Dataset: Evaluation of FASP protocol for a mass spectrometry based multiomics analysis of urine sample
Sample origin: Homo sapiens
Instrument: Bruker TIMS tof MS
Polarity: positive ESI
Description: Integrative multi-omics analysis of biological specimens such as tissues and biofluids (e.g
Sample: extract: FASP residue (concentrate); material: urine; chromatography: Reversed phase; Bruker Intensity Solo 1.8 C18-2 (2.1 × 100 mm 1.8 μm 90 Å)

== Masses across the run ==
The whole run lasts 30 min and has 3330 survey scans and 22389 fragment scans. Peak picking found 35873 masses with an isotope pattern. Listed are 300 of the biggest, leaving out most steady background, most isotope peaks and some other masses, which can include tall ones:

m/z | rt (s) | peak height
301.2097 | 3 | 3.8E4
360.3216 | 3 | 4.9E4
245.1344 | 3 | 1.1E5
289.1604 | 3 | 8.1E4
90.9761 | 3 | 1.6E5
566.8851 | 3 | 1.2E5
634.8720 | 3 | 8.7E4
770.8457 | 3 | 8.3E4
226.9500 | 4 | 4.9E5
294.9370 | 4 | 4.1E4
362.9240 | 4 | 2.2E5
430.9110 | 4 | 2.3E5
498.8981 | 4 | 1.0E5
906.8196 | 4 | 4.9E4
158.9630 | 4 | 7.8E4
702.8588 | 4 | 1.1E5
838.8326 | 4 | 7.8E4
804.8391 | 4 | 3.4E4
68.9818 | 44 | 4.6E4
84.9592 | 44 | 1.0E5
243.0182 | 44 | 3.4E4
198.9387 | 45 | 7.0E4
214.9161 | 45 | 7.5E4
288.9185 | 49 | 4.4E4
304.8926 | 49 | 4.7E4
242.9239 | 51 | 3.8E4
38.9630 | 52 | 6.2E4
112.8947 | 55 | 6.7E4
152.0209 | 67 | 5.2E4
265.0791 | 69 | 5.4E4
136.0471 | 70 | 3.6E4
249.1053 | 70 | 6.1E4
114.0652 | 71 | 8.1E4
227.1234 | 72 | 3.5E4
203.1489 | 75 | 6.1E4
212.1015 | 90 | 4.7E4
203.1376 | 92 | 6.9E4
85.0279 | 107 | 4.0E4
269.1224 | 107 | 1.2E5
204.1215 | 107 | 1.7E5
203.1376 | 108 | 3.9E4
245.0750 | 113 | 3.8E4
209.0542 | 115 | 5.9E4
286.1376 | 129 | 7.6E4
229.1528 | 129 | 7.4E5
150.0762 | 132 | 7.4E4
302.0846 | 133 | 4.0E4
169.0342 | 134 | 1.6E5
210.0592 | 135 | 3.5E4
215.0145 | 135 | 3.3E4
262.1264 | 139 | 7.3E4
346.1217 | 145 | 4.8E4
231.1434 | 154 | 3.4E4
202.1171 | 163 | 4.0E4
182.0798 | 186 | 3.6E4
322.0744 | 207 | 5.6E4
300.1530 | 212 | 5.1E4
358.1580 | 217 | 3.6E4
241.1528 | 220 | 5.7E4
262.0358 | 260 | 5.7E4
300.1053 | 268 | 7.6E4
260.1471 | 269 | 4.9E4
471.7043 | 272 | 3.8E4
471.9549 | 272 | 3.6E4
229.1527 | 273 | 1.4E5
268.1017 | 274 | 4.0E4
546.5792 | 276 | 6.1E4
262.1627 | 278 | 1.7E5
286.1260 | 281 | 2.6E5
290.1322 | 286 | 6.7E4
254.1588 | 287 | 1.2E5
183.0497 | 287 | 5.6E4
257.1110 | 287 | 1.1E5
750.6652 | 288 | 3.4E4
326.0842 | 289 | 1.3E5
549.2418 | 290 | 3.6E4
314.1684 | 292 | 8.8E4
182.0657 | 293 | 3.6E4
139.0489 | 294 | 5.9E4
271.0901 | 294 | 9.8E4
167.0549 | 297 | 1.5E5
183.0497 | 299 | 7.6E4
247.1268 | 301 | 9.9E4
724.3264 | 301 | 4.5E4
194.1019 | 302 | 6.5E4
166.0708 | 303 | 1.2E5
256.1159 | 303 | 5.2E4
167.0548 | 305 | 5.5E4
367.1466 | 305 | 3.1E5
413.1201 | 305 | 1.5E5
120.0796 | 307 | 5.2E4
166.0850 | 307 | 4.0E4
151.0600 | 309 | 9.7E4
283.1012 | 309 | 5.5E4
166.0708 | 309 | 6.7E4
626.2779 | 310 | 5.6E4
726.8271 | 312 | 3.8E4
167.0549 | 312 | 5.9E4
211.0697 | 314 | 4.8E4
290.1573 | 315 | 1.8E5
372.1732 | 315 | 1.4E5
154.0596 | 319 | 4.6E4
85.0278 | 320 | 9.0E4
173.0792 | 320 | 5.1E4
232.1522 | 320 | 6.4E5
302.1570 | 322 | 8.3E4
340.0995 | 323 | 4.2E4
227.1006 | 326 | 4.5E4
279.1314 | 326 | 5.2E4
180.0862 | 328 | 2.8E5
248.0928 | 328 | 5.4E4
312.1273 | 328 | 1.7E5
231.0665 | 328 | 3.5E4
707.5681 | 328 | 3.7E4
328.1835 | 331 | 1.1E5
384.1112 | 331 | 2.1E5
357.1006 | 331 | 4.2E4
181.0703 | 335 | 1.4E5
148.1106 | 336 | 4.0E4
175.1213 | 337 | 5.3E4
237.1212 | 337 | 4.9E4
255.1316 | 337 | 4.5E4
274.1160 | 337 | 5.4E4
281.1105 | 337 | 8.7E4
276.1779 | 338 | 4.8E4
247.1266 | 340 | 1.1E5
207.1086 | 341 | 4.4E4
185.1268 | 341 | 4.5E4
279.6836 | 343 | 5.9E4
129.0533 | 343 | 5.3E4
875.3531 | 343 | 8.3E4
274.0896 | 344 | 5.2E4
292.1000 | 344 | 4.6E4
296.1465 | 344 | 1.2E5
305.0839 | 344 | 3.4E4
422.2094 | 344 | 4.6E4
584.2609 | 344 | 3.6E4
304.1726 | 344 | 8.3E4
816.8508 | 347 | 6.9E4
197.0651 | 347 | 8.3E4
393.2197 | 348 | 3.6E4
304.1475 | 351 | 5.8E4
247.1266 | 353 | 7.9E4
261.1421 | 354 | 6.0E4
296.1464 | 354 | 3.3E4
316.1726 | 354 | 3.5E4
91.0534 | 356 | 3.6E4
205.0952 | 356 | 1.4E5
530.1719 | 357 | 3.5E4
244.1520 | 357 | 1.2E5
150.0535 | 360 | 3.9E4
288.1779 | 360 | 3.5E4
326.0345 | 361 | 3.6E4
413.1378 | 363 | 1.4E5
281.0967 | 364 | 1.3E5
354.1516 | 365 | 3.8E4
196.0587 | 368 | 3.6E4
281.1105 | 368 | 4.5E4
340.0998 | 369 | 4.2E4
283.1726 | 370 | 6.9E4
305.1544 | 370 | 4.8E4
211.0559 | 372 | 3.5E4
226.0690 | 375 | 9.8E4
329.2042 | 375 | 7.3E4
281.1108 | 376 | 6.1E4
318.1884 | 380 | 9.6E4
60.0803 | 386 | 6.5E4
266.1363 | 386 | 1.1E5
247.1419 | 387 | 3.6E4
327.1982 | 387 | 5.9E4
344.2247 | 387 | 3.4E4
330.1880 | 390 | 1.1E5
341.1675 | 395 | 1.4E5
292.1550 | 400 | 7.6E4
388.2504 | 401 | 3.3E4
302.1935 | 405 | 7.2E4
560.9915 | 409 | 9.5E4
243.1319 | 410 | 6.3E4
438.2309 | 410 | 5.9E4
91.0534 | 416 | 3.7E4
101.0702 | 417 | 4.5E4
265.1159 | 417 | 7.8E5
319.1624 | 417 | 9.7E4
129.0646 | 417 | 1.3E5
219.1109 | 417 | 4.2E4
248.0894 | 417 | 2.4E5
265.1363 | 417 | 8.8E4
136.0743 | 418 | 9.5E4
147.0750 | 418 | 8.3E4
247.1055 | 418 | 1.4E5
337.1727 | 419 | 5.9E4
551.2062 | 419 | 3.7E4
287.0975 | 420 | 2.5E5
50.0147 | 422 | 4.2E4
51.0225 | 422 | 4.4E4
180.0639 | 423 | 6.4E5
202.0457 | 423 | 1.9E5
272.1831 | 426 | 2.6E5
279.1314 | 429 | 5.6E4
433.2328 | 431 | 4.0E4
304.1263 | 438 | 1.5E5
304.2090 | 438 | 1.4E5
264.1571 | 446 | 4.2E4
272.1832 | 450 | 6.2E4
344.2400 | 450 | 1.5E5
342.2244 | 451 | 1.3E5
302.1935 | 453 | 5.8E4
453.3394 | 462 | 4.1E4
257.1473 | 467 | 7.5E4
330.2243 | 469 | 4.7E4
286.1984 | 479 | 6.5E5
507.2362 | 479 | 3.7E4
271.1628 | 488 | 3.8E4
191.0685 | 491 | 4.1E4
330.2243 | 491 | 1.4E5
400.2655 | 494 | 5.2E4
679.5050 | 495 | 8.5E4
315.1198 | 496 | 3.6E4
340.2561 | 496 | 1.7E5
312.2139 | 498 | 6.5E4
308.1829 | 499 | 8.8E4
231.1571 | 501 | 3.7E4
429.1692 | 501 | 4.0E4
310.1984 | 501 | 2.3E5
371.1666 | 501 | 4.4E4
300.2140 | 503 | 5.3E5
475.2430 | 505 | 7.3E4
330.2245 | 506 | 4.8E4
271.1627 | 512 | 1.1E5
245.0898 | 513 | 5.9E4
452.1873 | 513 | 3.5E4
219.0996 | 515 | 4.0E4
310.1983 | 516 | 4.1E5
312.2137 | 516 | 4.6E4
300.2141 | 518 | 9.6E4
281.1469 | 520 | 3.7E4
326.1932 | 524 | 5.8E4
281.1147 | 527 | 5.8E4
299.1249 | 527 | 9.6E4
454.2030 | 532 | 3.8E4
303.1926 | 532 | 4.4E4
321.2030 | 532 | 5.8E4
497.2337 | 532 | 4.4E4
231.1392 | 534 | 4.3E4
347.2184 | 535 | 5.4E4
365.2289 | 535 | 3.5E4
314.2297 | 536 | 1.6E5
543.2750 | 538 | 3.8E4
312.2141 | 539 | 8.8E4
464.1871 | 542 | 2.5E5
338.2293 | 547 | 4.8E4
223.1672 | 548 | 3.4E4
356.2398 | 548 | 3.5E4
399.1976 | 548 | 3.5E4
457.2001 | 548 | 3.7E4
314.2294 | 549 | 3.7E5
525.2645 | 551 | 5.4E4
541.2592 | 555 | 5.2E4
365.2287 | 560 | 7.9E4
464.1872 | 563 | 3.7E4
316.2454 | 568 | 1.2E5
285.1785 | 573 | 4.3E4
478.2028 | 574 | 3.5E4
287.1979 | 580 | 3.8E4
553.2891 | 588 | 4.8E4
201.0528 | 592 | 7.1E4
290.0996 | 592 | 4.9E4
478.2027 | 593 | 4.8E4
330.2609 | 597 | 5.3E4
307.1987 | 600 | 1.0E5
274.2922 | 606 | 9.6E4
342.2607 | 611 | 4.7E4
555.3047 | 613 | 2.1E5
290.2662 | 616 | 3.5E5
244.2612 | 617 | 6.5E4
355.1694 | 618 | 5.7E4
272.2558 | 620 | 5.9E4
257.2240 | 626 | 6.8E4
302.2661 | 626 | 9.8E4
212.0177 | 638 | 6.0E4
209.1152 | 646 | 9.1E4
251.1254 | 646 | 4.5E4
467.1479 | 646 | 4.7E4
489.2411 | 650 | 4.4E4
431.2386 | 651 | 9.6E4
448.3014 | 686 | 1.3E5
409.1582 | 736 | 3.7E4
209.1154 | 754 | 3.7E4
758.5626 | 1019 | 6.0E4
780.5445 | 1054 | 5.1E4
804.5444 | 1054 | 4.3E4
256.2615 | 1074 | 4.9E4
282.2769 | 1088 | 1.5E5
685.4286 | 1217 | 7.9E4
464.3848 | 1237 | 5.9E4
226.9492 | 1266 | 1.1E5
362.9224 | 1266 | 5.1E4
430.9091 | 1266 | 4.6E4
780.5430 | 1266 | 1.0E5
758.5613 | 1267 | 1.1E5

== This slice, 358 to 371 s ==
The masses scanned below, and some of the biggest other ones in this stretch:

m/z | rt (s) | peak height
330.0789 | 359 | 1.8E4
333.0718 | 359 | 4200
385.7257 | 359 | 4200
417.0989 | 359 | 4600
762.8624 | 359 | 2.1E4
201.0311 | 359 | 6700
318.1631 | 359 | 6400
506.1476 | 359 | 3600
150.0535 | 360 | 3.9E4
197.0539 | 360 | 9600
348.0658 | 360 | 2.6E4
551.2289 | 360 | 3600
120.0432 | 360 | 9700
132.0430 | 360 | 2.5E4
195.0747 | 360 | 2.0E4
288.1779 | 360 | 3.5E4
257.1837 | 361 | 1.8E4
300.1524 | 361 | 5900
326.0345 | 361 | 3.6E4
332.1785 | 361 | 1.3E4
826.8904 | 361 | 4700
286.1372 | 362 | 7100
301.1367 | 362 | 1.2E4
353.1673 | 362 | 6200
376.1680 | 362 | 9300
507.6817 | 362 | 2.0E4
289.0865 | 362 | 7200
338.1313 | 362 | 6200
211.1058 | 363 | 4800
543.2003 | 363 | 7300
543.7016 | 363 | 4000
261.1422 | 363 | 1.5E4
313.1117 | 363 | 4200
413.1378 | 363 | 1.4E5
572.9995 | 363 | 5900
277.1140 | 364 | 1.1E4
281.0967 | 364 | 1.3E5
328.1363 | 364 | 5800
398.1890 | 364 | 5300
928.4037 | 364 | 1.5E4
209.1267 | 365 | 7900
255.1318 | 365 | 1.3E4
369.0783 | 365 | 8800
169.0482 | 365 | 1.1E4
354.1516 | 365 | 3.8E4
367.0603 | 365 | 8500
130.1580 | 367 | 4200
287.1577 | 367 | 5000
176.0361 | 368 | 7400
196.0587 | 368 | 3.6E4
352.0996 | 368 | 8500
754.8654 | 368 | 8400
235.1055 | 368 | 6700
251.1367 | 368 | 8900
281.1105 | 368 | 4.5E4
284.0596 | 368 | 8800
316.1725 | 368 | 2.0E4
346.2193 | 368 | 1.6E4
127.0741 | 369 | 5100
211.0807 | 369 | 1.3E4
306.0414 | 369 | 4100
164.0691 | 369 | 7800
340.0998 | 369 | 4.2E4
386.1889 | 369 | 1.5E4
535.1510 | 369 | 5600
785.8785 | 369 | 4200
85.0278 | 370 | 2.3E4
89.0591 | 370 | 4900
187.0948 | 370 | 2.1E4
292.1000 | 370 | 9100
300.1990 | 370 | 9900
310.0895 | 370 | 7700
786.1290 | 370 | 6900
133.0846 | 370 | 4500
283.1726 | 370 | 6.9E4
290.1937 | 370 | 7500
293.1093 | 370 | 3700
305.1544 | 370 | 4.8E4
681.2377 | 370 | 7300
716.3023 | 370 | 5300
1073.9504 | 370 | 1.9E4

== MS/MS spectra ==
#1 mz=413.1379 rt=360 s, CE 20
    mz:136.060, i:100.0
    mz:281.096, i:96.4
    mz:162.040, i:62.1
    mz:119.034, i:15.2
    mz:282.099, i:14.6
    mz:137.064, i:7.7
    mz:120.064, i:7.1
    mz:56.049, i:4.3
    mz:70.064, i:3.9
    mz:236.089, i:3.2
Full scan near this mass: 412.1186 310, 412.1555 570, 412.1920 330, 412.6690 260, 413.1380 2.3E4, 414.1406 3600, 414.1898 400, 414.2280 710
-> [M+H]+ of C15H20N6O8. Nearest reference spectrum N6-Threonylcarbamoyladenosine, CC(O)C(NC(=O)Nc1ncnc2c1ncn2C1OC(CO)C(O)C1O)C(=O)O; the fit is partial, so an isomer is as likely. Compound class: Nucleosides, nucleotides, and analogues / Purine nucleosides.
Peaks:
- 281.096 C9H17N2O8+ (loss of C6H4N4)

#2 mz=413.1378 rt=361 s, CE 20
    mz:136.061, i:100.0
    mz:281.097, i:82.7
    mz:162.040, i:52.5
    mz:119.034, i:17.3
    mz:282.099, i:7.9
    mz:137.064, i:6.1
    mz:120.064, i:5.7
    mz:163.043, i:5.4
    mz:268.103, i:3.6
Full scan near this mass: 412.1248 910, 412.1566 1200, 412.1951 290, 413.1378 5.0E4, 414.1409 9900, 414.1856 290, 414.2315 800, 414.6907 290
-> Tentative: N6-Threonylcarbamoyladenosine (C15H20N6O8, [M+H]+), c1nc(NC(=O)NC(C(=O)O)C(C)O)c2ncn(C3OC(CO)C(O)C3O)c2n1, or a close isomer. (Purine nucleosides).
Peaks:
- 281.097 C10H13N6O4+ (loss of C5H8O4)
- 162.040 C6H4N5O+
- 136.061 C5H6N5+
- 120.064 C4H10NO3+
- 119.034 C5H3N4+

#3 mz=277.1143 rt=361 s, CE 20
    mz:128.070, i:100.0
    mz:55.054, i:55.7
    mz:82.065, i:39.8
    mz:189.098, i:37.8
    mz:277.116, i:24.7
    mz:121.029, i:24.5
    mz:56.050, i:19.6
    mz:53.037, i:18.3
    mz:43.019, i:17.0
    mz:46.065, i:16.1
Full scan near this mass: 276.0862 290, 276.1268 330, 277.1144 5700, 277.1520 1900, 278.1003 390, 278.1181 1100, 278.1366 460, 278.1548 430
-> Fragments with one fitting formula: 128.070 C6H10NO2+, 55.054 C4H7+. No confident formula. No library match.

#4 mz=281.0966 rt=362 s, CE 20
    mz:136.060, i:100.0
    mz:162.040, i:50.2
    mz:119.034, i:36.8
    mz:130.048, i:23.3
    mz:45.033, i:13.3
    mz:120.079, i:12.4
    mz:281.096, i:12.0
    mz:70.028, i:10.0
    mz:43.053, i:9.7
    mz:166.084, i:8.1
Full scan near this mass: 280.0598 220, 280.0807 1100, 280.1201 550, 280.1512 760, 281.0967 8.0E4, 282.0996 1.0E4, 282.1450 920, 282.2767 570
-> Comes out with scan 1, which has this ion among its fragments, so it may be a piece broken off in the ion source. Going by this scan only: Likely formula C10H12N6O4 ([M+H]+, ion C10H13N6O4+). A better scan would help confirm this. (p = 0.73).
Peaks:
- 281.096 C10H13N6O4+ precursor
- 162.040 C6H4N5O+ (loss of C4H9NO3)
- 70.028 C3H4NO+
- 45.033 C2H5O+
Structure candidates for C10H12N6O4 [M+H]+, most likely first:
- 3-hydroxy-2-(7H-purin-6-ylcarbamoylamino)butanoic acid, CC(O)C(NC(=O)Nc1ncnc2nc[nH]c12)C(=O)O 15%
- 5-(6-aminopurin-9-yl)-3,4-dihydroxyoxolane-2-carboxamide, NC(=O)C1OC(n2cnc3c(N)ncnc32)C(O)C1O 4%
- none of these 81%

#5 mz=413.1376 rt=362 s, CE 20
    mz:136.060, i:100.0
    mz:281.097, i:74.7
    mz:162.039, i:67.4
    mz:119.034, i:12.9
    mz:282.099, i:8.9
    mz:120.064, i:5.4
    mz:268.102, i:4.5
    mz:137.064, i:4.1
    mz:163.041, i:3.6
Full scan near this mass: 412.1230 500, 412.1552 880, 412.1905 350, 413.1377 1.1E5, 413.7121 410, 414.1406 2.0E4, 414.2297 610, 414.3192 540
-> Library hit: N6-Threonylcarbamoyladenosine; C15H20N6O8; [M+H]+; N(C(=O)NC(C(=O)O)C(C)O)c1ncnc2c1ncn2C1OC(CO)C(O)C1O. Belongs to Nucleosides, nucleotides, and analogues > Purine nucleosides.
Peaks:
- 281.097 C10H13N6O4+ (piece *n1cnc2c(NC(=O)NC(C(=O)O)C(C)O)ncnc21)
- 120.064 C4H10NO3+ (piece *NC(C(=O)O)C(C)O)

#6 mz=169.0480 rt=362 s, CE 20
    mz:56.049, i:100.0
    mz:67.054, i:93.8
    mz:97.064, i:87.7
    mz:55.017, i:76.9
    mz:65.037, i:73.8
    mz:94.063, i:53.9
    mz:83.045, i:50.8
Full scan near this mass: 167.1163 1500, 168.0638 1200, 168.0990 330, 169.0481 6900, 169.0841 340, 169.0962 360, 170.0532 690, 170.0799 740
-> Ion formula C8H9O4+; adduct and structure open. (p = 0.94).
Peaks:
- 97.064 C6H9O+ (loss of C2O3)
- 67.054 C5H7+ (loss of C3H2O4)
- 65.037 C5H5+ (loss of C3H4O4)
- 55.017 C3H3O+ (loss of C5H6O3)
Structure candidates for C8H8O4 [M+H]+, most likely first:
- 4,6-dimethyl-2-oxo-2H-pyran-5-carboxylic acid, Cc1cc(=O)oc(C)c1C(=O)O 29%
- 3,5,9-trioxatetracyclo[5.3.1.02,6.08,10]undecan-4-one, O=C1OC2C3CC(C2O1)C1OC31 8%
- 4,9,11-trioxatetracyclo[5.3.1.02,6.08,10]undecan-3-one, O=C1OCC2C3OC(C4OC34)C12 8%
- 5-ethyl-6-oxopyran-2-carboxylic acid, CCc1ccc(C(=O)O)oc1=O 5%
- none of these 50%

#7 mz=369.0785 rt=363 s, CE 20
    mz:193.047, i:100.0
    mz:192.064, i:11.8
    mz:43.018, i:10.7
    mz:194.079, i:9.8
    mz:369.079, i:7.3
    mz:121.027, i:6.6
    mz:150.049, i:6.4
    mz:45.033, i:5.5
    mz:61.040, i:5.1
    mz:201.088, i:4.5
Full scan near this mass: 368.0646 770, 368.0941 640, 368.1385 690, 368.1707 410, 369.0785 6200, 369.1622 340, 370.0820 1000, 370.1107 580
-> Best ion formula, uncertain: C16H17O10+. (p = 0.82).
Peaks:
- 369.079 C16H17O10+ precursor
- 193.047 C10H9O4+ (loss of C6H8O6)
- 121.027 C7H5O2+
- 45.033 C2H5O+
- 43.018 C2H3O+
Structure candidates for C16H16O10 [M+H]+, most likely first:
- Cc1cc(=O)oc2c(OC3OC(C(=O)O)C(O)C(O)C3O)c(O)ccc12 10%
- O=C(O)C1OC(Oc2ccc3cc(CO)oc(=O)c3c2)C(O)C(O)C1O 6%
- Cc1cc(=O)oc2cc(OC3OC(C(=O)O)C(O)C(O)C3O)cc(O)c12 (in silico) 3%
- none of these 81%

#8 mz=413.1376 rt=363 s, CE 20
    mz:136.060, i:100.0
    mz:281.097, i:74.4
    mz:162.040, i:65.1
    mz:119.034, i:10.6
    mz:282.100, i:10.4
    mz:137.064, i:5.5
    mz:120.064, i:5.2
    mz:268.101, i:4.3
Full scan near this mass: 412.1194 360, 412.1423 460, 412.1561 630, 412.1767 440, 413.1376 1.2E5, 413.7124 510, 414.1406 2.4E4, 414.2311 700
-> N6-Threonylcarbamoyladenosine, C15H20N6O8, [M+H]+, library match (level 2). SMILES C1(CO)OC(n2cnc3c(NC(=O)NC(C(=O)O)C(C)O)ncnc32)C(O)C1O. Class: Nucleosides, nucleotides, and analogues / Purine nucleosides.
Peaks:
- 281.097 C10H13N6O4+ (piece *n1cnc2c(NC(=O)NC(C(=O)O)C(C)O)ncnc21)
- 162.040 C6H4N5O+
- 120.064 C4H10NO3+ (piece *NC(C(=O)O)C(C)O)
- 119.034 C5H3N4+

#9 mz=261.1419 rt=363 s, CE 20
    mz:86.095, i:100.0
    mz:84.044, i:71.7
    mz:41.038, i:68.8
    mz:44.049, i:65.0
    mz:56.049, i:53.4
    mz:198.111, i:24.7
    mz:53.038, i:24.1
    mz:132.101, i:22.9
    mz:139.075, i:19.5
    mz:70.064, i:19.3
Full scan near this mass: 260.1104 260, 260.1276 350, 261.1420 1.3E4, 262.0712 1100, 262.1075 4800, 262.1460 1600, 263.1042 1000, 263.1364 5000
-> Likely formula C11H20N2O5 ([M+H]+, ion C11H21N2O5+). (p = 0.97). Likely class: Carboxylic acids and derivatives.
Peaks:
- 198.111 C10H16NO3+ (loss of CH5NO2)
- 139.075 C8H11O2+ (loss of C3H10N2O3)
- 132.101 C6H14NO2+ (loss of C5H7NO3)
- 86.095 C5H12N+ (loss of C6H9NO5)
- 84.044 C4H6NO+ (loss of C7H15NO4)
- 70.064 C4H8N+ (loss of C7H13NO5)
- 56.049 C3H6N+
- 53.038 C4H5+
- 44.049 C2H6N+
- 41.038 C3H5+
Structure candidates for C11H20N2O5 [M+H]+, most likely first:
- gamma-Glutamylleucine, CC(C)CC(NC(=O)CCC(N)C(=O)O)C(=O)O 8%
- gamma-Glu-Ile, CCC(C)C(NC(=O)CCC(N)C(=O)O)C(=O)O 7%
- none of these 85%

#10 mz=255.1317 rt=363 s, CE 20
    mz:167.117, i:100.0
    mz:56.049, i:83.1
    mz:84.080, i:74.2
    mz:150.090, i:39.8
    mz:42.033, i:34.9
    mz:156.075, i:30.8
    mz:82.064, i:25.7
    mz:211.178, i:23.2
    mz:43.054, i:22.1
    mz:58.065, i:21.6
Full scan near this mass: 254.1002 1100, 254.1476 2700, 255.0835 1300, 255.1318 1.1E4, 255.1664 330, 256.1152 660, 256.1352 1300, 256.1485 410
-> Best ion formula, uncertain: C12H19N2O4+. (p = 0.81).
Peaks:
- 167.117 C9H15N2O+ (loss of C3H4O3)
- 150.090 C9H12NO+ (loss of C3H7NO3)
- 84.080 C5H10N+ (loss of C7H9NO4)
- 82.064 C5H8N+ (loss of C7H11NO4)
- 58.065 C3H8N+ (loss of C9H11NO4)
- 56.049 C3H6N+ (loss of C9H13NO4)
- 43.054 C3H7+
- 42.033 C2H4N+

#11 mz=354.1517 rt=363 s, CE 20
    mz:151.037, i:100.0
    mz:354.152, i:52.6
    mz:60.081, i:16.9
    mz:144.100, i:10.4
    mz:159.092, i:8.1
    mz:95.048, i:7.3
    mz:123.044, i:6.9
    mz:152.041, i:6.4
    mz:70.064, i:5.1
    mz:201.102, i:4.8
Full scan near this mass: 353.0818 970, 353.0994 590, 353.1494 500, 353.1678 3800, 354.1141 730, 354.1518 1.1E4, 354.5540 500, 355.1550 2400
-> Ion formula C17H24NO7+; adduct and structure open. (p = 0.96).
Peaks:
- 354.152 C17H24NO7+ precursor
- 151.037 C8H7O3+
- 123.044 C7H7O2+
- 95.048 C6H7O+
- 70.064 C4H8N+
- 60.081 C3H10N+

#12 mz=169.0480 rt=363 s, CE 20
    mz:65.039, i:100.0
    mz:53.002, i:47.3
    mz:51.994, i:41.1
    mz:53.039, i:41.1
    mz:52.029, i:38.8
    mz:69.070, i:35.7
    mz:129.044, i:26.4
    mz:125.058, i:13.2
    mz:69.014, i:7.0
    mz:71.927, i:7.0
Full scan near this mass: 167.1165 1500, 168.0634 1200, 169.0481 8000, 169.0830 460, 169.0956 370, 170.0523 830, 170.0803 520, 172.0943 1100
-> Best ion formula, uncertain: C8H9O4+. (p = 0.76).
Peaks:
- 69.070 C5H9+ (loss of C3O4)
- 65.039 C5H5+ (loss of C3H4O4)
- 53.002 C3HO+ (loss of C5H8O3)
- 51.994 C3O+•
Structure candidates for C8H8O4 [M+H]+, most likely first:
- 3-hydroxy-5-methoxybenzoic acid, COc1cc(O)cc(C(=O)O)c1 10%
- 5-Hydroxyvanillin, COc1cc(C=O)cc(O)c1O 4%
- none of these 86%

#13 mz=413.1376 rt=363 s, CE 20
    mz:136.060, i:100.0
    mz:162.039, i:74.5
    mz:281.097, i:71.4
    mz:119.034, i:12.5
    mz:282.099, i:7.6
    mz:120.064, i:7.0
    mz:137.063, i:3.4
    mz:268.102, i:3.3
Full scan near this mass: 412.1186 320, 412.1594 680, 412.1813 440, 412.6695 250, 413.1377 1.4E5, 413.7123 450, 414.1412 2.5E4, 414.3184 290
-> [M+H]+ of N6-Threonylcarbamoyladenosine (C15H20N6O8); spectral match. c1nc2c(NC(=O)NC(C(=O)O)C(C)O)ncnc2n1C1OC(CO)C(O)C1O. Compound class: Nucleosides, nucleotides, and analogues > Purine nucleosides.
Peaks:
- 281.097 C10H13N6O4+ (piece *n1cnc2c(NC(=O)NC(C(=O)O)C(C)O)ncnc21)
- 120.064 C4H10NO3+ (piece *NC(C(=O)O)C(C)O)
- 119.034 C5H3N4+

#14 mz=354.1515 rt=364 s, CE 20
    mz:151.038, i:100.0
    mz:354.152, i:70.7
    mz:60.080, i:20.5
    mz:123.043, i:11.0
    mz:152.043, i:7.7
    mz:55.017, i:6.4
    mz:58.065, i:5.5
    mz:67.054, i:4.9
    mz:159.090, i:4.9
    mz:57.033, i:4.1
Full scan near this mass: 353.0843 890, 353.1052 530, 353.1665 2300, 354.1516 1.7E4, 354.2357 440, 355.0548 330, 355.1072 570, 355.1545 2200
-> Likely formula C17H23NO7 ([M+H]+, ion C17H24NO7+). (p = 0.70).
Peaks:
- 354.152 C17H24NO7+ precursor
- 151.038 C8H7O3+
- 123.043 C7H7O2+
- 67.054 C5H7+
- 60.080 C3H10N+
- 58.065 C3H8N+
- 57.033 C3H5O+
- 55.017 C3H3O+

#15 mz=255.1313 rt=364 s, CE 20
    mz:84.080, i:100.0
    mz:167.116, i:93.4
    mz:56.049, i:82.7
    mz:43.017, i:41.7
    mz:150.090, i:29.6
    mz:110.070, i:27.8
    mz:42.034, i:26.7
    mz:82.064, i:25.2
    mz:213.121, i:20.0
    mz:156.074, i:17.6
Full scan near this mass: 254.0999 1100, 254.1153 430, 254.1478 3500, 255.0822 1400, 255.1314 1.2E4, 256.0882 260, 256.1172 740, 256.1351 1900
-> Ion formula C12H19N2O4+; adduct and structure open. (p = 0.98).
Peaks:
- 167.116 C9H15N2O+ (loss of C3H4O3)
- 150.090 C9H12NO+ (loss of C3H7NO3)
- 84.080 C5H10N+ (loss of C7H9NO4)
- 82.064 C5H8N+ (loss of C7H11NO4)
- 56.049 C3H6N+ (loss of C9H13NO4)
- 43.017 C2H3O+
- 42.034 C2H4N+

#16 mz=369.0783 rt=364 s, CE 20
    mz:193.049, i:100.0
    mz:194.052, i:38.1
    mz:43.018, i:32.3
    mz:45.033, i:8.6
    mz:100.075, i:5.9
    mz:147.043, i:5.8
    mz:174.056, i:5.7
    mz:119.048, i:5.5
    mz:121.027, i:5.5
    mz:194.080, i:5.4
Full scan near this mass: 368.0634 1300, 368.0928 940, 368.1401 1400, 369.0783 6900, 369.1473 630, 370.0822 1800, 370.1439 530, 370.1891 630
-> Best ion formula, uncertain: C16H17O10+. (p = 0.57).
Peaks:
- 193.049 C10H9O4+ (loss of C6H8O6)
- 147.043 C9H7O2+
- 121.027 C7H5O2+
- 119.048 C8H7O+
- 45.033 C2H5O+
- 43.018 C2H3O+
Structure candidates for C16H16O10 [M+H]+, most likely first:
- Cc1cc(=O)oc2c(OC3OC(C(=O)O)C(O)C(O)C3O)c(O)ccc12 29%
- O=C(O)C1OC(Oc2ccc3cc(CO)oc(=O)c3c2)C(O)C(O)C1O 4%
- none of these 67%

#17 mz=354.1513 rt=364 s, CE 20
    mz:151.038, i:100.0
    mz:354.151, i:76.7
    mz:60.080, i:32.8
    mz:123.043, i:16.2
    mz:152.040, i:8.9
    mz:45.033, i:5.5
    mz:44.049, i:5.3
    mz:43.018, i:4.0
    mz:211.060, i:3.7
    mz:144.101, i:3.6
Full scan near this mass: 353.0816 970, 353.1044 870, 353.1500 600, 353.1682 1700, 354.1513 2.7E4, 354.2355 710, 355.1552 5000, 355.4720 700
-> Likely formula C17H23NO7 ([M+H]+, ion C17H24NO7+). (p = 0.71).
Peaks:
- 354.151 C17H24NO7+ precursor
- 151.038 C8H7O3+
- 123.043 C7H7O2+
- 60.080 C3H10N+
- 45.033 C2H5O+
- 44.049 C2H6N+
- 43.018 C2H3O+

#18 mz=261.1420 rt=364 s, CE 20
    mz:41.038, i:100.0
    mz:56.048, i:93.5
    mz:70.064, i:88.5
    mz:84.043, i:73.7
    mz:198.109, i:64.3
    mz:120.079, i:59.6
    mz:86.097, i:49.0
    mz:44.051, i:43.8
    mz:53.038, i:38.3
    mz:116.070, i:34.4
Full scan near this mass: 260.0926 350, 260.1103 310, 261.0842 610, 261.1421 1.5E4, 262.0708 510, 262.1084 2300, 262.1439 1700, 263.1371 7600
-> Best ion formula, uncertain: C11H21N2O5+. (p = 0.87).
Peaks:
- 116.070 C5H10NO2+ (loss of C6H11NO3)
- 86.097 C5H12N+ (loss of C6H9NO5)
- 84.043 C4H6NO+ (loss of C7H15NO4)
- 70.064 C4H8N+ (loss of C7H13NO5)
- 56.048 C3H6N+
- 53.038 C4H5+
- 41.038 C3H5+
Structure candidates for C11H20N2O5 [M+H]+, most likely first:
- gamma-Glu-Ile, CCC(C)C(NC(=O)CCC(N)C(=O)O)C(=O)O 18%
- gamma-Glutamylleucine, CC(C)CC(NC(=O)CCC(N)C(=O)O)C(=O)O 6%
- 2-[[(4S)-4-amino-4-carboxybutanoyl]amino]hexanoic acid, CCCCC(NC(=O)CCC(N)C(=O)O)C(=O)O 6%
- none of these 70%

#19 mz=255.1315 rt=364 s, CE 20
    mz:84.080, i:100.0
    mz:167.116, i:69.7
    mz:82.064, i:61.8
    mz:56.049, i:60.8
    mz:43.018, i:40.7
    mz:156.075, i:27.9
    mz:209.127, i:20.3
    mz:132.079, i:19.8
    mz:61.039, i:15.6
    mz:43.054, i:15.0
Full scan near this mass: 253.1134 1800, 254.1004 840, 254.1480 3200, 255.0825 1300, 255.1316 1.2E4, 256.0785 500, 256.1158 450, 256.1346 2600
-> Ion formula C12H19N2O4+; adduct and structure open. (p = 0.98).
Peaks:
- 209.127 C11H17N2O2+ (loss of CH2O2)
- 167.116 C9H15N2O+ (loss of C3H4O3)
- 132.079 C9H10N+ (loss of C3H9NO4)
- 84.080 C5H10N+ (loss of C7H9NO4)
- 82.064 C5H8N+ (loss of C7H11NO4)
- 56.049 C3H6N+ (loss of C9H13NO4)
- 43.054 C3H7+
- 43.018 C2H3O+

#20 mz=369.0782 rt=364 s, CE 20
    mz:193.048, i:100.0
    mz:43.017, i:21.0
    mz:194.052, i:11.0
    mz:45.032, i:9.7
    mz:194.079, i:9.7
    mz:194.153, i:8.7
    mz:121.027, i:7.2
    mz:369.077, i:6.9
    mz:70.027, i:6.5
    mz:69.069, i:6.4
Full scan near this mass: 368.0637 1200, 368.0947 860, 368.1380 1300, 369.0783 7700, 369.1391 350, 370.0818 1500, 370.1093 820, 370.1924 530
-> Best ion formula, uncertain: C16H17O10+. (p = 0.62).
Peaks:
- 369.077 C16H17O10+ precursor
- 193.048 C10H9O4+ (loss of C6H8O6)
- 121.027 C7H5O2+
- 69.069 C5H9+
- 43.017 C2H3O+

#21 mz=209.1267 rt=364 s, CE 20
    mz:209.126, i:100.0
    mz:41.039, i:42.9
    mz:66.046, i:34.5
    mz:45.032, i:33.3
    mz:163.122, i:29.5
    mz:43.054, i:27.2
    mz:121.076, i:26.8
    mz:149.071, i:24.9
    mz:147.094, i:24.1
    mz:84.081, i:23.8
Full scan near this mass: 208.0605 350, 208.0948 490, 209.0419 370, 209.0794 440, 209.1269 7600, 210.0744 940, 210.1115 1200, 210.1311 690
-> Appears at about the same time as scan 19, whose fragments include this mass, so it may be a piece formed before the scan. From this scan alone: Best ion formula, uncertain: C11H17N2O2+. (p = 0.85).
Peaks:
- 209.126 C11H17N2O2+ precursor
- 163.122 C10H15N2+ (loss of CH2O2)
- 149.071 C8H9N2O+ (loss of C3H8O)
- 121.076 C7H9N2+ (loss of C4H8O2)
- 84.081 C5H10N+ (loss of C6H7NO2)
- 45.032 C2H5O+ (loss of C9H12N2O)
- 43.054 C3H7+ (loss of C8H10N2O2)
- 41.039 C3H5+ (loss of C8H12N2O2)
Structure candidates for C11H16N2O2 [M+H]+, most likely first:
- Pilocarpine, CCC1C(=O)OCC1Cc1cncn1C 24%
- none of these 76%

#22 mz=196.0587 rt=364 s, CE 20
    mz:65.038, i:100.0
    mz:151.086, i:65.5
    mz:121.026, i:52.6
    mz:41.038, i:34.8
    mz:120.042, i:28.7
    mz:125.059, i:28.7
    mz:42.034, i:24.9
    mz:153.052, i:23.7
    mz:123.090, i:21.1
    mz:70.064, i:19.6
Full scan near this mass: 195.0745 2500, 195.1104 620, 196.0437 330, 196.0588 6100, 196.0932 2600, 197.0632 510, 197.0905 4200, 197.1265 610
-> Ion formula C9H10NO4+; adduct and structure open.

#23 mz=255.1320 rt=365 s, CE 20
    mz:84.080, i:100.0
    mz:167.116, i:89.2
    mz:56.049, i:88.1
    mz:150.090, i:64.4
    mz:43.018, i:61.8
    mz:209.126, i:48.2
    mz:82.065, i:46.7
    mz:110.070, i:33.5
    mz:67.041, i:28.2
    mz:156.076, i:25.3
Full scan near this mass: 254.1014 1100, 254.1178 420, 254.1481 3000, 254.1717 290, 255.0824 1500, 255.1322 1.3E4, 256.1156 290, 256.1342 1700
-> Ion formula C12H19N2O4+; adduct and structure open. A better scan would help confirm this. (p = 0.95).
Peaks:
- 209.126 C11H17N2O2+ (loss of CH2O2)
- 150.090 C9H12NO+ (loss of C3H7NO3)
- 84.080 C5H10N+ (loss of C7H9NO4)
- 82.065 C5H8N+ (loss of C7H11NO4)
- 56.049 C3H6N+ (loss of C9H13NO4)
- 43.018 C2H3O+

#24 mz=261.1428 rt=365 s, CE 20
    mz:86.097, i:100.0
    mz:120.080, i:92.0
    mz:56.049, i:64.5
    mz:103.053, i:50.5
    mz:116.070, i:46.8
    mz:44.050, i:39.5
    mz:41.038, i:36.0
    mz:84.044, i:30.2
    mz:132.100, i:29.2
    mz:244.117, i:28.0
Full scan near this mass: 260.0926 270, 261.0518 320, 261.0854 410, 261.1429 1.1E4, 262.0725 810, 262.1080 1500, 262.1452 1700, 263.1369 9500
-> Best ion formula, uncertain: C11H21N2O5+. (p = 0.86). Likely class: Carboxylic acids and derivatives. A better scan would help confirm this.
Peaks:
- 244.117 C11H18NO5+ (loss of NH3)
- 120.080 C8H10N+
- 116.070 C5H10NO2+ (loss of C6H11NO3)
- 103.053 C8H7+
- 86.097 C5H12N+ (loss of C6H9NO5)
- 84.044 C4H6NO+ (loss of C7H15NO4)
- 56.049 C3H6N+
- 44.050 C2H6N+
- 41.038 C3H5+
Structure candidates for C11H20N2O5 [M+H]+, most likely first:
- gamma-Glu-Ile, CCC(C)C(NC(=O)CCC(N)C(=O)O)C(=O)O 15%
- gamma-Glutamylleucine, CC(C)CC(NC(=O)CCC(N)C(=O)O)C(=O)O 5%
- 2-[[(4S)-4-amino-4-carboxybutanoyl]amino]hexanoic acid, CCCCC(NC(=O)CCC(N)C(=O)O)C(=O)O 5%
- none of these 75%

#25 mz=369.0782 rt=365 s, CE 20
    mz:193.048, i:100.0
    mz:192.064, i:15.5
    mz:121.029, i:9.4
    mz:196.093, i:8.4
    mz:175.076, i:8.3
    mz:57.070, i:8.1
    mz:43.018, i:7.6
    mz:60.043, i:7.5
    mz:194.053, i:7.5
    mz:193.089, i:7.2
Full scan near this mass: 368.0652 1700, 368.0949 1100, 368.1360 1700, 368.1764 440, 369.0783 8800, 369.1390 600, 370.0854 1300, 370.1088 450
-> Best ion formula, uncertain: C16H17O10+. A better scan would help confirm this. (p = 0.80).
Peaks:
- 193.048 C10H9O4+ (loss of C6H8O6)
- 57.070 C4H9+
- 43.018 C2H3O+
Structure candidates for C16H16O10 [M+H]+, most likely first:
- Cc1cc(=O)oc2c(OC3OC(C(=O)O)C(O)C(O)C3O)c(O)ccc12 7%
- O=C(O)C1OC(Oc2ccc3cc(CO)oc(=O)c3c2)C(O)C(O)C1O 4%
- none of these 89%

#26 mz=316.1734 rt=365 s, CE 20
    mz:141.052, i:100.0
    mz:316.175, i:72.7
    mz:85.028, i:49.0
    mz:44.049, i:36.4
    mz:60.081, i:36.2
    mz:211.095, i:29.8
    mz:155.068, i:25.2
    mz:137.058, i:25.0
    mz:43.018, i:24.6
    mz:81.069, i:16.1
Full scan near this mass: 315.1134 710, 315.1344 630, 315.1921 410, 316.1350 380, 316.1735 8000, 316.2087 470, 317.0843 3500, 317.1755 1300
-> Fragments are those of a acylcarnitine. Mass fits CAR 8:2;O2, C15H25NO6, as [M+H]+.
Peaks:
- 316.175 C15H26NO6+ precursor
- 211.095 C11H15O4+ (loss of C4H11NO2)
- 137.058 C8H9O2+ (loss of C7H17NO4)
- 85.028 C4H5O2+
- 81.069 C6H9+
- 60.081 C3H10N+
- 44.049 C2H6N+
- 43.018 C2H3O+

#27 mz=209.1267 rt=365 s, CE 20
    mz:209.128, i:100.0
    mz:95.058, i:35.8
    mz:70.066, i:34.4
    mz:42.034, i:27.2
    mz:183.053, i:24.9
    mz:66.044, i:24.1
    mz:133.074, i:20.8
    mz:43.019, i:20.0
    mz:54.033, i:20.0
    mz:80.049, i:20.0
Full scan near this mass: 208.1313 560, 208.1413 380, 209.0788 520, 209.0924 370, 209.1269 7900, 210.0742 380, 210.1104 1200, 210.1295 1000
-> Appears at about the same time as scan 19, which has this ion among its fragments, so it may be a piece formed before the scan. Without that clue: Fragments with one fitting formula: 80.049 C5H6N+. No confident formula. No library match.

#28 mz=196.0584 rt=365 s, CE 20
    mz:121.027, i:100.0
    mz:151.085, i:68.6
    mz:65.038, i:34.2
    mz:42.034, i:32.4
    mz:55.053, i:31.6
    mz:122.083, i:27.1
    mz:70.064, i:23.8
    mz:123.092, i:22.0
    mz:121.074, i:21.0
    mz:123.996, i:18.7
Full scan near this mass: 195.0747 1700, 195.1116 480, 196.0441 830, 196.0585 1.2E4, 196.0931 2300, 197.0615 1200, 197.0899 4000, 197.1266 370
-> Best ion formula, uncertain: C9H10NO4+. (p = 0.85).
Peaks:
- 121.027 C7H5O2+ (loss of C2H5NO2)
- 65.038 C5H5+ (loss of C4H5NO4)
- 55.053 C4H7+ (loss of C5H3NO4)
- 42.034 C2H4N+ (loss of C7H6O4)
Structure candidates for C9H9NO4 [M+H]+, most likely first:
- salamidacetic acid, NC(=O)c1ccccc1OCC(=O)O 23%
- 4-Hydroxyhippuric acid, O=C(O)CNC(=O)c1ccc(O)cc1 4%
- m-Hydroxyhippuric acid, O=C(O)CNC(=O)c1cccc(O)c1 3%
- none of these 70%

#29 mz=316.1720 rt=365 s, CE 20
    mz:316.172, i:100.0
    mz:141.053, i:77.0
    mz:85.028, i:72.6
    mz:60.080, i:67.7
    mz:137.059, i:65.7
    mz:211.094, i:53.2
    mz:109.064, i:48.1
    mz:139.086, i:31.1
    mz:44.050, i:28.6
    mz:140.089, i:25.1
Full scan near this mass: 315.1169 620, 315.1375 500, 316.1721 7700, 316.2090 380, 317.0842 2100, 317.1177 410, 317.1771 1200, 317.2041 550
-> acylcarnitine; CAR 8:2;O2; C15H25NO6; [M+H]+.
Peaks:
- 316.172 C15H26NO6+ precursor
- 141.053 C7H9O3+ (loss of C8H17NO3)
- 137.059 C8H9O2+ (loss of C7H17NO4)
- 109.064 C7H9O+
- 85.028 C4H5O2+
- 60.080 C3H10N+

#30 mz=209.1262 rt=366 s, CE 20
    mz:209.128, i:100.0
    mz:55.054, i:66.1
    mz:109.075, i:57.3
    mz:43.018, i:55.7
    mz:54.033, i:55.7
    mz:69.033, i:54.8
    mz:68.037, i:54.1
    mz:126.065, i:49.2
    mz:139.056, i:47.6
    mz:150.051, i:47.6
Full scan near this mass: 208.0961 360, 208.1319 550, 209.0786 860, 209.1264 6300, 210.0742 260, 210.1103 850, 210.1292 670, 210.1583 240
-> Elutes with scan 19, which has this ion among its fragments, so it may be a piece broken off in the ion source. Going by this scan only: Best ion formula, uncertain: C11H17N2O2+. (p = 0.54).
Peaks:
- 209.128 C11H17N2O2+ precursor
- 109.075 C6H9N2+ (loss of C5H8O2)
- 69.033 C4H5O+ (loss of C7H12N2O)
- 55.054 C4H7+ (loss of C7H10N2O2)
- 54.033 C3H4N+ (loss of C8H13NO2)
- 43.018 C2H3O+ (loss of C9H14N2O)

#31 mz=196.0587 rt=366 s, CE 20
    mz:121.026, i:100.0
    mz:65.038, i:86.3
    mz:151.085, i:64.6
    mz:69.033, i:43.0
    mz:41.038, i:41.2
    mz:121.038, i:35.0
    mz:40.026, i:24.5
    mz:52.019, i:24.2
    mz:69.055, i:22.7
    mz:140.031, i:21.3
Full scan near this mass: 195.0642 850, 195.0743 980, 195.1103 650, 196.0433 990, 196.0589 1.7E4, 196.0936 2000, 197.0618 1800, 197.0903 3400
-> Ion formula C9H10NO4+; adduct and structure open.

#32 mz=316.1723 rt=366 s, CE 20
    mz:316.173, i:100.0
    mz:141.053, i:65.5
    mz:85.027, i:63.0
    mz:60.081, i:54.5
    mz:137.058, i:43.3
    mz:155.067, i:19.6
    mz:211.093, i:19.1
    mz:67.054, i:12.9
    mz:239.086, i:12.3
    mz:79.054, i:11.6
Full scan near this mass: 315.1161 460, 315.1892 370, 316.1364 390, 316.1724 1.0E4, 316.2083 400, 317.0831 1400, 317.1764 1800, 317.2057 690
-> acylcarnitine; CAR 8:2;O2; C15H25NO6; [M+H]+.
Peaks:
- 316.173 C15H26NO6+ precursor
- 141.053 C7H9O3+ (loss of C8H17NO3)
- 137.058 C8H9O2+ (loss of C7H17NO4)
- 85.027 C4H5O2+
- 79.054 C6H7+
- 67.054 C5H7+
- 60.081 C3H10N+

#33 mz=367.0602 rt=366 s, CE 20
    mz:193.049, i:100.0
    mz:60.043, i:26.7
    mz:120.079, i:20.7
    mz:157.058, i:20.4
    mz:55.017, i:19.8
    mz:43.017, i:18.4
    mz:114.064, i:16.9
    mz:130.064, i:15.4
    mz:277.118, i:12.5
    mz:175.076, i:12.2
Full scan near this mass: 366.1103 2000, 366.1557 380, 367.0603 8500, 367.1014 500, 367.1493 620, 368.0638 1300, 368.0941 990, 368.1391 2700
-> Fragments with one fitting formula: 130.064 C9H8N+, 43.017 C2H3O+. No confident formula. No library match.

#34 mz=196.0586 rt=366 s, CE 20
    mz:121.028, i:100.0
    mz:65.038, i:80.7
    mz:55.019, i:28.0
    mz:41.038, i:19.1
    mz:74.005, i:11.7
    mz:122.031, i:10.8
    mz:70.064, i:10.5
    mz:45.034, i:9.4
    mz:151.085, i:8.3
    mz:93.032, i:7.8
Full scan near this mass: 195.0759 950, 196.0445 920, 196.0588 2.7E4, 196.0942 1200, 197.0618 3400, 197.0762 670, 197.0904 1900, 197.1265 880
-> Ion formula C9H10NO4+; adduct and structure open. (p = 1.00).
Peaks:
- 121.028 C7H5O2+ (loss of C2H5NO2)
- 93.032 C6H5O+ (loss of C3H5NO3)
- 65.038 C5H5+ (loss of C4H5NO4)
- 45.034 C2H5O+ (loss of C7H5NO3)
- 41.038 C3H5+ (loss of C6H5NO4)

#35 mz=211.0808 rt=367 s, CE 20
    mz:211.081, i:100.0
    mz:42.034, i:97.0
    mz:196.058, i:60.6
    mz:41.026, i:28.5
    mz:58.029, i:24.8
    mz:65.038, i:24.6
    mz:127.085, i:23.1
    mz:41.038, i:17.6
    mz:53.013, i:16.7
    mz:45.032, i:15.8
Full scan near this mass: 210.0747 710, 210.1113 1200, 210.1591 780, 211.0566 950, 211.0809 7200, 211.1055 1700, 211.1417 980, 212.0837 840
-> Tentatively 1,3,7-trimethyluric acid, Cn1c(=O)c2c(nc(O)n2C)n(C)c1=O (C8H10N4O3, [M+H]+). (p = 0.56).
Peaks:
- 211.081 C8H11N4O3+ precursor
- 196.058 C7H8N4O3+•
- 127.085 C6H11N2O+ (loss of C2N2O2)
- 65.038 C5H5+ (loss of C3H6N4O3)
- 58.029 C2H4NO+ (loss of C6H7N3O2)
- 53.013 C2HN2+ (loss of C6H10N2O3)
- 45.032 C2H5O+ (loss of C6H6N4O2)
- 42.034 C2H4N+ (loss of C6H7N3O3)
- 41.038 C3H5+ (loss of C5H6N4O3)
Structure candidates for C8H10N4O3 [M+H]+, most likely first:
- 1,3,7-trimethyluric acid, Cn1c(=O)c2c(nc(O)n2C)n(C)c1=O 56%
- none of these 44%

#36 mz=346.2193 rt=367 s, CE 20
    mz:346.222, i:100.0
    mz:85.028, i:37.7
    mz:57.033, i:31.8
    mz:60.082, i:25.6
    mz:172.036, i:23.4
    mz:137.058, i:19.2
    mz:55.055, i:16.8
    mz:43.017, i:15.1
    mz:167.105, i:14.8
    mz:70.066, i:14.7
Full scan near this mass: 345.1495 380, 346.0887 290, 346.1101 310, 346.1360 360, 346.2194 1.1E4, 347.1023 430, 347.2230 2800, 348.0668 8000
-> Lipid: CAR 10:1;O2 (C17H31NO6, [M+H]+).
Peaks:
- 346.222 C17H32NO6+ precursor
- 167.105 C10H15O2+ (loss of C7H17NO4)
- 137.058 C8H9O2+
- 85.028 C4H5O2+
- 57.033 C3H5O+
- 55.055 C4H7+
- 43.017 C2H3O+

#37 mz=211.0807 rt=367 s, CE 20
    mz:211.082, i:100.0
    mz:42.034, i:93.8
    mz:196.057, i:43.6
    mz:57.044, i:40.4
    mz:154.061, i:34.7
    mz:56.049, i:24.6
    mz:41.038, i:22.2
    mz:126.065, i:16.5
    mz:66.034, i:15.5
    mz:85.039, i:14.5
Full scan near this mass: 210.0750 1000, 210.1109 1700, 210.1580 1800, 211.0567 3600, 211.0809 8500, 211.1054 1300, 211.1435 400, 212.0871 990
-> Tentatively 1,3,7-trimethyluric acid, Cn1c(=O)c2c(nc(O)n2C)n(C)c1=O (C8H10N4O3, [M+H]+). (p = 0.56).
Peaks:
- 211.082 C8H11N4O3+ precursor
- 126.065 C5H8N3O+ (loss of C3H3NO2)
- 85.039 C3H5N2O+ (loss of C5H6N2O2)
- 66.034 C4H4N+ (loss of C4H7N3O3)
- 57.044 C2H5N2+ (loss of C6H6N2O3)
- 56.049 C3H6N+ (loss of C5H5N3O3)
- 42.034 C2H4N+ (loss of C6H7N3O3)
- 41.038 C3H5+ (loss of C5H6N4O3)
Structure candidates for C8H10N4O3 [M+H]+, most likely first:
- 1,3,7-trimethyluric acid, Cn1c(=O)c2c(nc(O)n2C)n(C)c1=O 56%
- 1,3,9-trimethyluric acid, Cn1c(=O)c2[nH]c(=O)n(C)c2n(C)c1=O 30%
- 1,7,9-trimethyl-3H-purine-2,6,8-trione, Cn1c(=O)[nH]c2c(c1=O)n(C)c(=O)n2C 4%
- none of these 10%

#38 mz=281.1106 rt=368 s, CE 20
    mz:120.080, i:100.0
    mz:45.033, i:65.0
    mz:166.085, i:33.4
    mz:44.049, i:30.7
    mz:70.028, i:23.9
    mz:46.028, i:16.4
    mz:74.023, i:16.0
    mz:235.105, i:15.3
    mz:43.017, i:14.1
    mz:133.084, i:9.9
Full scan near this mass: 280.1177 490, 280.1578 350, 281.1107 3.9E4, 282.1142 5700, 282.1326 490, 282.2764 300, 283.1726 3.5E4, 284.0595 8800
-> Likely formula C13H16N2O5 ([M+H]+, ion C13H17N2O5+). (p = 0.96).
Peaks:
- 235.105 C12H15N2O3+ (loss of CH2O2)
- 166.085 C9H12NO2+ (loss of C4H5NO3)
- 133.084 C6H13O3+ (loss of C7H4N2O2)
- 120.080 C8H10N+ (loss of C5H7NO5)
- 74.023 C2H4NO2+
- 70.028 C3H4NO+
- 46.028 CH4NO+
- 45.033 C2H5O+
- 44.049 C2H6N+
- 43.017 C2H3O+
Structure candidates for C13H16N2O5 [M+H]+, most likely first:
- beta-aspartyl-phenylalanine, NC(CC(=O)NC(Cc1ccccc1)C(=O)O)C(=O)O 45%
- none of these 55%

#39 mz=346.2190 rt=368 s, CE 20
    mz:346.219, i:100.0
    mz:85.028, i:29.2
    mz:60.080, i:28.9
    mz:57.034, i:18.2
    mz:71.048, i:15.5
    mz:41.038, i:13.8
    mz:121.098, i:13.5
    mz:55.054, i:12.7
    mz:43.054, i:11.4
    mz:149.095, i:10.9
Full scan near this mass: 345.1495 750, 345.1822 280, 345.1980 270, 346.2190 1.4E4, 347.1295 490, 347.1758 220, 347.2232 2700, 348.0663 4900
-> Lipid: CAR 10:1;O2 (C17H31NO6, [M+H]+).
Peaks:
- 346.219 C17H32NO6+ precursor
- 149.095 C10H13O+
- 85.028 C4H5O2+
- 71.048 C4H7O+
- 60.080 C3H10N+
- 57.034 C3H5O+
- 55.054 C4H7+
- 43.054 C3H7+
- 41.038 C3H5+

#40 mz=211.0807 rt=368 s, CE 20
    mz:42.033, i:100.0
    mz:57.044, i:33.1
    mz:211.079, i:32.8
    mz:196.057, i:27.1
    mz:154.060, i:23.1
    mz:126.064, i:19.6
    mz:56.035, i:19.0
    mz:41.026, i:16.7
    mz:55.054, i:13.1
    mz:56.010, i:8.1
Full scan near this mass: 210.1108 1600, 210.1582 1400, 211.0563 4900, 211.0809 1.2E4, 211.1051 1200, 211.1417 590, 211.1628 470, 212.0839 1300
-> Tentatively 1,3,7-trimethyluric acid, Cn1c(=O)c2c(nc(O)n2C)n(C)c1=O (C8H10N4O3, [M+H]+). (p = 0.56).
Peaks:
- 211.079 C8H11N4O3+ precursor
- 196.057 C7H8N4O3+•
- 154.060 C6H8N3O2+ (loss of C2H3NO)
- 126.064 C5H8N3O+ (loss of C3H3NO2)
- 57.044 C2H5N2+ (loss of C6H6N2O3)
- 55.054 C4H7+ (loss of C4H4N4O3)
- 42.033 C2H4N+ (loss of C6H7N3O3)
Structure candidates for C8H10N4O3 [M+H]+, most likely first:
- 1,3,7-trimethyluric acid, Cn1c(=O)c2c(nc(O)n2C)n(C)c1=O 56%
- 1,3,9-trimethyluric acid, Cn1c(=O)c2[nH]c(=O)n(C)c2n(C)c1=O 27%
- 1,7,9-trimethyl-3H-purine-2,6,8-trione, Cn1c(=O)[nH]c2c(c1=O)n(C)c(=O)n2C 5%
- none of these 12%

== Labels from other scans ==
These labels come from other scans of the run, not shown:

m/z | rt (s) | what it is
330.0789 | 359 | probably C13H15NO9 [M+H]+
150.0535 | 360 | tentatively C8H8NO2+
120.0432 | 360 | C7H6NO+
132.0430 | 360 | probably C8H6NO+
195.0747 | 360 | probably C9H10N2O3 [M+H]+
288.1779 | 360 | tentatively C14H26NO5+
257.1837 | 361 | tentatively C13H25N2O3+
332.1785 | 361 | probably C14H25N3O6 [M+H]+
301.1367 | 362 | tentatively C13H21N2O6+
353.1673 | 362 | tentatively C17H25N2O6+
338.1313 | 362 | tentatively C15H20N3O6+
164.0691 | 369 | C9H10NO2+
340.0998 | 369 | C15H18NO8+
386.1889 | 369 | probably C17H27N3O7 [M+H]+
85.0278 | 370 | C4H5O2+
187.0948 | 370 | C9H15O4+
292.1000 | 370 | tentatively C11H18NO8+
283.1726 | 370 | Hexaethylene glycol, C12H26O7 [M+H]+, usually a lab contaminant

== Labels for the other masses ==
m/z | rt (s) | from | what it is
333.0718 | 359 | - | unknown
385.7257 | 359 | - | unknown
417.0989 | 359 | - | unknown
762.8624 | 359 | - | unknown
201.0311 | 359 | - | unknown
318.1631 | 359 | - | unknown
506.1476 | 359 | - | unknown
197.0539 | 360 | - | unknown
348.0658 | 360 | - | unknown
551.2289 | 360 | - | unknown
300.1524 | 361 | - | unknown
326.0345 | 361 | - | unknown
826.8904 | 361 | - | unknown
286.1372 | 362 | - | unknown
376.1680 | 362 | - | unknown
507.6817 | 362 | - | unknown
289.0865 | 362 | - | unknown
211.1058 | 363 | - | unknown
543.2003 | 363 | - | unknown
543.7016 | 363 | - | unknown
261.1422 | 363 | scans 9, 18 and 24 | probably C11H20N2O5 [M+H]+
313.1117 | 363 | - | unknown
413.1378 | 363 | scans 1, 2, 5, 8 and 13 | putatively N6-Threonylcarbamoyladenosine, C15H20N6O8 [M+H]+
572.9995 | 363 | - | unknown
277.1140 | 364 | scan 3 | unknown
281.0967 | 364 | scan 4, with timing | C10H13N6O4+, probably an in-source fragment of the molecule that gives 413.1378 (putatively N6-Threonylcarbamoyladenosine)
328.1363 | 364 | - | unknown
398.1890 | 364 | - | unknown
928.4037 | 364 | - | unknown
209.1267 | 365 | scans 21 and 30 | tentatively C11H17N2O2+
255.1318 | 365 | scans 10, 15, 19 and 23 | tentatively C12H19N2O4+
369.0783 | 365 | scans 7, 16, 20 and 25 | tentatively C16H17O10+
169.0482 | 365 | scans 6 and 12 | C8H9O4+
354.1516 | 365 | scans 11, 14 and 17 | probably C17H23NO7 [M+H]+
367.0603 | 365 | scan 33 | unknown
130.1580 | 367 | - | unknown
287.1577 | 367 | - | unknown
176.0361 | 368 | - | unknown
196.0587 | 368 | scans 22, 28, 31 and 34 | probably C9H10NO4+
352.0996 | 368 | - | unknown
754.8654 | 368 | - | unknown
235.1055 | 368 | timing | probably an in-source fragment of the molecule that gives 281.1105 (C13H16N2O5)
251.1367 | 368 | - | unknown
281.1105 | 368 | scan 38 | probably C13H16N2O5 [M+H]+
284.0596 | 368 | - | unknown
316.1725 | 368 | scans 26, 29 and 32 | CAR 8:2;O2, C15H25NO6 [M+H]+
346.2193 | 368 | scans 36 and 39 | CAR 10:1;O2, C17H31NO6 [M+H]+
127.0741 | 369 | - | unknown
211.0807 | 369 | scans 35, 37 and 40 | tentatively 1,3,7-trimethyluric acid, C8H10N4O3 [M+H]+
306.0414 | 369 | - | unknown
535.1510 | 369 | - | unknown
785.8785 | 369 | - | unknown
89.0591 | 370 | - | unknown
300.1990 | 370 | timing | probably [M+NH4]+ of the molecule that gives 283.1726 (Hexaethylene glycol), usually a lab contaminant
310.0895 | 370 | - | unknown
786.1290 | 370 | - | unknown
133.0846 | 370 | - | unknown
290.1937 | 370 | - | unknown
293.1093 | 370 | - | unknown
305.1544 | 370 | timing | probably [M+Na]+ of the molecule that gives 283.1726 (Hexaethylene glycol), usually a lab contaminant
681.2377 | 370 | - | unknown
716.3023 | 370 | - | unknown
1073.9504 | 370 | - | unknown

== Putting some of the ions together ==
- At 363 s, 2 masses probably come from one molecule, putatively N6-Threonylcarbamoyladenosine (C15H20N6O8): 413.1378 [M+H]+ and 281.0967 fragment.
- At 368 s, 2 masses probably come from one molecule, C13H16N2O5: 281.1105 [M+H]+ and 235.1055 fragment.
- At 370 s, 3 masses probably come from one molecule, Hexaethylene glycol (C12H26O7), usually a lab contaminant: 283.1726 [M+H]+, 305.1544 [M+Na]+ and 300.1990 [M+NH4]+.